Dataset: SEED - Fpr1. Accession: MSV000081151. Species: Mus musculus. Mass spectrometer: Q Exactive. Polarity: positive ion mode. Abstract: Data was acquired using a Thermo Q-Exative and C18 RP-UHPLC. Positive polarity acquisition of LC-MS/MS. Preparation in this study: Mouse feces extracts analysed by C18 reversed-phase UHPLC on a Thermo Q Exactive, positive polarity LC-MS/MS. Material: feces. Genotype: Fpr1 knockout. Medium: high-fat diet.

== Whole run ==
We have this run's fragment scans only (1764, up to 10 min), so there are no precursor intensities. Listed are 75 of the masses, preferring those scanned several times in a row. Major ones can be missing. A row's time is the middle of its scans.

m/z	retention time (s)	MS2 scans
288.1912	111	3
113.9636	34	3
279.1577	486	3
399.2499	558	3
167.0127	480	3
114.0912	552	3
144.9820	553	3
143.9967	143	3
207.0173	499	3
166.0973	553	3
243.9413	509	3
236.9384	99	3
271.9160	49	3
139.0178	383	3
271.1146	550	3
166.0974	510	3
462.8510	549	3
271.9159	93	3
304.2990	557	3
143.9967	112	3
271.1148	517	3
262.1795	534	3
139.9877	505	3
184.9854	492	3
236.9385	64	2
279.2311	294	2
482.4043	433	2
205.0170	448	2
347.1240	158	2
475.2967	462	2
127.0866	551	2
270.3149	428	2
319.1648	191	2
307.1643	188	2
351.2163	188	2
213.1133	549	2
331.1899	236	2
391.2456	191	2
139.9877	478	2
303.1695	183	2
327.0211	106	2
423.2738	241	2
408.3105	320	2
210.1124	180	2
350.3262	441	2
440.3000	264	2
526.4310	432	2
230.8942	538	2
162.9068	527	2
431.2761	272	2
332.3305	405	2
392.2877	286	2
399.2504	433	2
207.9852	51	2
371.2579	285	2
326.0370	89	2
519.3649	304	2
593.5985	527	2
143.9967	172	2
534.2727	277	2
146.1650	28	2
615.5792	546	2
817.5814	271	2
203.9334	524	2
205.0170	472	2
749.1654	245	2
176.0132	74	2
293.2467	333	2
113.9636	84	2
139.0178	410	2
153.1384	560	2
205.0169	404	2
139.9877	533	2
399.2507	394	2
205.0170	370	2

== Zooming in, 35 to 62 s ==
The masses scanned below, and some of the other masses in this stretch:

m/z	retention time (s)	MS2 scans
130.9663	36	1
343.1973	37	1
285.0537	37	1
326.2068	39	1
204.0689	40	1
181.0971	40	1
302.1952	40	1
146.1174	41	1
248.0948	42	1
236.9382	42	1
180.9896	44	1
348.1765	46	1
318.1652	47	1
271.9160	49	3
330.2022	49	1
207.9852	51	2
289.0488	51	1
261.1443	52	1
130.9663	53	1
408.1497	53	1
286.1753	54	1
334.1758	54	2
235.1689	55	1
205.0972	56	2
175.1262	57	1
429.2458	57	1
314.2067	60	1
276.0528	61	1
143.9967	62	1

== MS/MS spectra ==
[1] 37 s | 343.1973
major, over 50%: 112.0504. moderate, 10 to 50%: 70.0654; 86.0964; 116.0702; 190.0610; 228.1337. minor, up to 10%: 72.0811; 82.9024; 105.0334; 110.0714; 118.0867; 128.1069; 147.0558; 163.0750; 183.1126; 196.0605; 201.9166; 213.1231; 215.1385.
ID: [M+H]+ of C15H26N4O5; a weak lead is Leu-Asn-Pro, CC(C)CC(N)C(=O)NC(CC(N)=O)C(=O)N1CCCC1C(=O)O or something close to it. Estimated probability 0.51.
Annotated peaks: 70.0654 C4H8N+ | 72.0811 C4H10N+ | 86.0964 C5H12N+ | 105.0334 C7H5O+ | 110.0714 C5H8N3+ | 112.0504 C4H6N3O+ | 116.0702 C5H10NO2+ | 118.0867 C5H12NO2+ | 128.1069 C7H14NO+ | 147.0558 C8H7N2O+ | 163.0750 C10H11O2+ | 183.1126 C9H15N2O2+ | 196.0605 C9H10NO4+ | 213.1231 C10H17N2O3+ | 215.1385 C10H19N2O3+ | 228.1337 C10H18N3O3+
Structure candidates for C15H26N4O5 [M+H]+, most likely first: Leu-Asn-Pro, CC(C)CC(N)C(=O)NC(CC(N)=O)C(=O)N1CCCC1C(=O)O (0.10) | Ile-Asn-Pro, CCC(C)C(N)C(=O)NC(CC(N)=O)C(=O)N1CCCC1C(=O)O (0.03) | something else (0.87)

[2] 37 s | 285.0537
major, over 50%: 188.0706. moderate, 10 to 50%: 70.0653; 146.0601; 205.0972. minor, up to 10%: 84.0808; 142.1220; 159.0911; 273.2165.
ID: [M+H]+ of C11H12N2O5S, probably 3-(1H-indol-3-yl)-2-(sulfoamino)propanoic acid, O=C(O)C(Cc1c[nH]c2ccccc12)NS(=O)(=O)O. Estimated probability 0.74.
Annotated peaks: 70.0653 C4H8N+ | 84.0808 C5H10N+ | 146.0601 C9H8NO+ | 159.0911 C10H11N2+ tryptophan immonium | 188.0706 C11H10NO2+ (piece *C(Cc1c[nH]c2ccccc12)C(=O)O) | 205.0972 C11H13N2O2+ (piece *NC(Cc1c[nH]c2ccccc12)C(=O)O)
Structure candidates for C11H12N2O5S [M+H]+, most likely first: 3-(1H-indol-3-yl)-2-(sulfoamino)propanoic acid, O=C(O)C(Cc1c[nH]c2ccccc12)NS(=O)(=O)O (0.74) | something else (0.26)

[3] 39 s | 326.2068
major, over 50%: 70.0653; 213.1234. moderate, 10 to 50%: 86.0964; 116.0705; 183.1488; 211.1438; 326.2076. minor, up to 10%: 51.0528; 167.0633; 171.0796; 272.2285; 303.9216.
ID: [M+H]+ of C16H27N3O4; a weak lead is Ile-Pro-Pro, CCC(C)C(N)C(=O)N1CCCC1C(=O)N1CCCC1C(=O)O or something close to it. Estimated probability 0.56.
Annotated peaks: 70.0653 C4H8N+ | 86.0964 C5H12N+ | 116.0705 C5H10NO2+ | 171.0796 C12H11O+ | 183.1488 C10H19N2O+ | 211.1438 C11H19N2O2+ | 213.1234 C10H17N2O3+ | 326.2076 precursor

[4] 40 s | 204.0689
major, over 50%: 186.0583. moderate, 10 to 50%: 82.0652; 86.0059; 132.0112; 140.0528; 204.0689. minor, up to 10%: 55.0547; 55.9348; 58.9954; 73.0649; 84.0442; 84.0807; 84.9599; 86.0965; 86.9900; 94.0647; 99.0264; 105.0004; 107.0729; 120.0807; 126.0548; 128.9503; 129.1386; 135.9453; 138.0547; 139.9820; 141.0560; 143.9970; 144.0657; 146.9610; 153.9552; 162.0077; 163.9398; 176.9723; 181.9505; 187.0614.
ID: The ion is C8H14NO3S+. Estimated probability 0.93. Class: Carboxylic acids and derivatives.
Annotated peaks: 55.0547 C4H7+ | 58.9954 C2H3S+ | 73.0649 C4H9O+ | 82.0652 C5H8N+ | 86.0059 C3H4NS+ | 86.0965 C5H12N+ | 86.9900 C3H3OS+ | 105.0004 C3H5O2S+ (loss of C5H9NO) | 126.0548 C6H8NO2+ (loss of C2H6OS) | 132.0112 C4H6NO2S+ (loss of C4H8O) | 140.0528 C7H10NS+ (loss of CH2O2 + H2O) | 186.0583 C8H12NO2S+ (loss of H2O) | 204.0689 precursor

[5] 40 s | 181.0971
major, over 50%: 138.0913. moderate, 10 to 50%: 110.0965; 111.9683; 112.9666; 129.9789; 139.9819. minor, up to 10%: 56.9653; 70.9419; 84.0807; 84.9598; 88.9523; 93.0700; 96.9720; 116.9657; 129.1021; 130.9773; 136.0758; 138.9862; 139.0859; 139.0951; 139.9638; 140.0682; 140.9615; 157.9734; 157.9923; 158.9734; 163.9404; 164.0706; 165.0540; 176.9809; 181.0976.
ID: The ion is C9H13N2O2+. Estimated probability 0.98.
Annotated peaks: 110.0965 C7H12N+ (loss of C2HNO2) | 138.0913 C8H12NO+ (loss of HNCO) | 164.0706 C9H10NO2+ (loss of NH3) | 181.0976 precursor

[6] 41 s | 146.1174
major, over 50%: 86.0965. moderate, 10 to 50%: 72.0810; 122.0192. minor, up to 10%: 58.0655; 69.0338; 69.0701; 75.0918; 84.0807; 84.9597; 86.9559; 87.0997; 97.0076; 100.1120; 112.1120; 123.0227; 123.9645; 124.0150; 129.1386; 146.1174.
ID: The ion is C7H16NO2+. Estimated probability 1.00. Class: Carboxylic acids and derivatives.
Annotated peaks: 69.0701 C5H9+ (loss of C2H7NO2) | 72.0810 C4H10N+ (loss of C3H6O2) | 86.0965 C5H12N+ (loss of C2H4O2) | 146.1174 precursor

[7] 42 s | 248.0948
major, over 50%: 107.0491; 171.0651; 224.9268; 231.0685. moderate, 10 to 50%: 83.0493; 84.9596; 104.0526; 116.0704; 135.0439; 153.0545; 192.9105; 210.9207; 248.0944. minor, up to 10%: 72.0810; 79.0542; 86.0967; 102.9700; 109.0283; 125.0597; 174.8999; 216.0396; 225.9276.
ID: Ion formula probably C10H18NO4S+. Estimated probability 0.80.
Annotated peaks: 72.0810 C4H10N+ | 79.0542 C6H7+ | 83.0493 C5H7O+ | 86.0967 C5H12N+ | 104.0526 C4H10NS+ | 107.0491 C7H7O+ | 109.0283 C6H5O2+ | 116.0704 C5H10NO2+ | 125.0597 C7H9O2+ | 135.0439 C8H7O2+ | 153.0545 C8H9O3+ | 171.0651 C8H11O4+ (loss of C2H7NS) | 231.0685 C10H15O4S+ (loss of NH3) | 248.0944 precursor

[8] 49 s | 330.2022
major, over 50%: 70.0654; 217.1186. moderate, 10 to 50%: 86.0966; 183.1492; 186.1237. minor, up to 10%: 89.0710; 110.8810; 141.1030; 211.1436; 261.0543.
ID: [M+H]+ of C15H27N3O5; a weak lead is Ile-Pro-Thr, CCC(C)C(N)C(=O)N1CCCC1C(=O)NC(C(=O)O)C(C)O or something close to it. Estimated probability 0.59. Class: Carboxylic acids and derivatives.
Annotated peaks: 70.0654 C4H8N+ | 86.0966 C5H12N+ | 89.0710 C3H9N2O+ | 141.1030 C7H13N2O+ | 183.1492 C10H19N2O+ | 186.1237 C8H16N3O2+ | 211.1436 C11H19N2O2+ | 217.1186 C9H17N2O4+

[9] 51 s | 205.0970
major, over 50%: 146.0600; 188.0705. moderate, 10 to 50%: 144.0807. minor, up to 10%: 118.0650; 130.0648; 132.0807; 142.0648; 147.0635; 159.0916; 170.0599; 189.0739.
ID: Neutral formula C11H12N2O2 ([M+H]+); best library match Tryptophan, SMILES NC(Cc1c[nH]c2ccccc12)C(=O)O. Could also be O=C(O)CNCc1c[nH]c2ccccc12.
Annotated peaks: 118.0650 C8H8N+ (loss of C3H5NO2) | 130.0648 C9H8N+ (loss of C2H5NO2) | 132.0807 C9H10N+ (loss of C2H3NO2) | 142.0648 C10H8N+ (loss of CH5NO2) | 144.0807 C10H10N+ (loss of CH3NO2) | 146.0600 C9H8NO+ (loss of C2H5NO) | 159.0916 C10H11N2+ (loss of CH2O2) | 170.0599 C11H8NO+ (loss of H2O + NH3) | 188.0705 C11H10NO2+ (loss of NH3)

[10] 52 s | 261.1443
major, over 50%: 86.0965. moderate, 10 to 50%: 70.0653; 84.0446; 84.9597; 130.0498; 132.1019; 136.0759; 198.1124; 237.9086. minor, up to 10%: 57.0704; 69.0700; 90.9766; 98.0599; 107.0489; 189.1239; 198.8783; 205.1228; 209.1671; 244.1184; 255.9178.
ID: Ion C11H21N2O5+, likely [M+H]+ of C11H20N2O5; structure open. Estimated probability 0.99. Class: Carboxylic acids and derivatives.
Annotated peaks: 57.0704 C4H9+ | 70.0653 C4H8N+ | 84.0446 C4H6NO+ | 86.0965 C5H12N+ | 98.0599 C5H8NO+ | 107.0489 C7H7O+ | 130.0498 C5H8NO3+ | 132.1019 C6H14NO2+ | 136.0759 C8H10NO+ | 198.1124 C10H16NO3+ (loss of CH5NO2) | 244.1184 C11H18NO5+ (loss of NH3)
Structure candidates for C11H20N2O5 [M+H]+, most likely first: gamma-Glutamylleucine, CC(C)CC(NC(=O)CCC(N)C(=O)O)C(=O)O (0.21) | gamma-Glu-Ile, CCC(C)C(NC(=O)CCC(N)C(=O)O)C(=O)O (0.05) | something else (0.74)

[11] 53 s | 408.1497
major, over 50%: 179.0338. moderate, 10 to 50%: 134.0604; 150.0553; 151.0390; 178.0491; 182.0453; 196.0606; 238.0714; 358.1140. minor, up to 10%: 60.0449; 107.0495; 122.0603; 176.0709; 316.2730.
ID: The ion is C16H26NO11+. Estimated probability 0.99.
Annotated peaks: 60.0449 C2H6NO+ | 122.0603 C7H8NO+ | 134.0604 C8H8NO+ | 150.0553 C8H8NO2+ | 151.0390 C8H7O3+ | 178.0491 C9H8NO3+ | 179.0338 C9H7O4+ | 182.0453 C8H8NO4+ | 196.0606 C9H10NO4+ | 358.1140 C15H20NO9+

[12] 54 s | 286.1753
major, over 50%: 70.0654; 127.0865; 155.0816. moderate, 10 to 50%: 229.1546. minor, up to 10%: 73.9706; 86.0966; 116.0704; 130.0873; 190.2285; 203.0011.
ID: Ion C13H24N3O4+, likely [M+H]+ of C13H23N3O4; structure open. Estimated probability 0.98.
Annotated peaks: 70.0654 C4H8N+ | 86.0966 C5H12N+ | 116.0704 C5H10NO2+ | 127.0865 C6H11N2O+ | 155.0816 C7H11N2O2+ | 229.1546 C11H21N2O3+ (loss of C2H3NO)
Structure candidates for C13H23N3O4 [M+H]+, most likely first: Gly-Pro-Ile, CCC(C)C(NC(=O)C1CCCN1C(=O)CN)C(=O)O (0.15) | Gly-Pro-Leu, CC(C)CC(NC(=O)C1CCCN1C(=O)CN)C(=O)O (0.10) | something else (0.75)

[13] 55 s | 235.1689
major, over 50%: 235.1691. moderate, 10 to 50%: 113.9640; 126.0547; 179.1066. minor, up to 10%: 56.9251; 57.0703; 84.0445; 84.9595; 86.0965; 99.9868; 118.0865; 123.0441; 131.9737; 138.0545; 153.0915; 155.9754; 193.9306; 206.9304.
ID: Neutral losses: C4H8 to 179.1066. Small ions: 153.0915 C9H13O2+, 123.0441 C7H7O2+, 86.0965 C5H12N+, 57.0703 C4H9+. Formula: undetermined. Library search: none.

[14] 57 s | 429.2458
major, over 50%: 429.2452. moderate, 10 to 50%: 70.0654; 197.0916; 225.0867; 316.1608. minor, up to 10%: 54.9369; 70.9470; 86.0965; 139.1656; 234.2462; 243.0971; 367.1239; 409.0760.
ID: Ion formula probably C18H33N6O6+. A better scan would help confirm this. Estimated probability 0.71.
Annotated peaks: 70.0654 C4H8N+ | 86.0965 C5H12N+ | 197.0916 C9H13N2O3+ | 225.0867 C10H13N2O4+ | 243.0971 C10H15N2O5+ | 316.1608 C12H22N5O5+ | 429.2452 precursor

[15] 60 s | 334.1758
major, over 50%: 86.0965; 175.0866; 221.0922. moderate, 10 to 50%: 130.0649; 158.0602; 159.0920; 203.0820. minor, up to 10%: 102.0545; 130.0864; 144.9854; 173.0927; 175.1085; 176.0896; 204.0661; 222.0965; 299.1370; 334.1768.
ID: Ion C17H24N3O4+, likely [M+H]+ of C17H23N3O4; structure open. Estimated probability 0.97. Class: Carboxylic acids and derivatives.
Annotated peaks: 86.0965 C5H12N+ | 130.0649 C9H8N+ | 130.0864 C6H12NO2+ | 158.0602 C10H8NO+ | 159.0920 C10H11N2+ | 175.0866 C10H11N2O+ | 203.0820 C11H11N2O2+ | 221.0922 C11H13N2O3+ | 334.1768 precursor
Structure candidates for C17H23N3O4 [M+H]+, most likely first: CC(C)CC(N)C(=O)NC(CC1C(=O)Nc2ccccc21)C(=O)O (in silico) (0.11) | something else (0.89)

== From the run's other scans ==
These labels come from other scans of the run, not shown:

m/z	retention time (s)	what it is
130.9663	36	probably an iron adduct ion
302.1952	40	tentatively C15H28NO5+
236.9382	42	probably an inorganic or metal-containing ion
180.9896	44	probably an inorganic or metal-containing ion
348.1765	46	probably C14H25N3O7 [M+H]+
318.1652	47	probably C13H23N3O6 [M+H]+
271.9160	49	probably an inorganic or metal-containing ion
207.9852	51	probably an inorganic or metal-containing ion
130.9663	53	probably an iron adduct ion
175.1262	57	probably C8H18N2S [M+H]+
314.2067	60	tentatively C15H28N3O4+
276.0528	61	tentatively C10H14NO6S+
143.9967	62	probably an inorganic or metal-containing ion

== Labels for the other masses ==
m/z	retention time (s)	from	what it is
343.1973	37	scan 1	tentatively Leu-Asn-Pro or an isomer, C15H26N4O5 [M+H]+
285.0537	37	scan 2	likely 3-(1H-indol-3-yl)-2-(sulfoamino)propanoic acid, C11H12N2O5S [M+H]+
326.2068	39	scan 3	tentatively Ile-Pro-Pro or an isomer, C16H27N3O4 [M+H]+
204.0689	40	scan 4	C8H14NO3S+
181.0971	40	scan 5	C9H13N2O2+
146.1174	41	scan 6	C7H16NO2+
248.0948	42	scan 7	tentatively C10H18NO4S+
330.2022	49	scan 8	tentatively Ile-Pro-Thr or an isomer, C15H27N3O5 [M+H]+
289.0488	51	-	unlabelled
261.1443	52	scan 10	probably C11H20N2O5 [M+H]+
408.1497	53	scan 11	C16H26NO11+
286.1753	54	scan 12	probably C13H23N3O4 [M+H]+
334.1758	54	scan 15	probably C17H23N3O4 [M+H]+
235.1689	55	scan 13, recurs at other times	unlabelled (perhaps background, or a peak's tail)
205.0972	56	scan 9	putatively Tryptophan or an isomer, C11H12N2O2 [M+H]+
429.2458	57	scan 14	tentatively C18H33N6O6+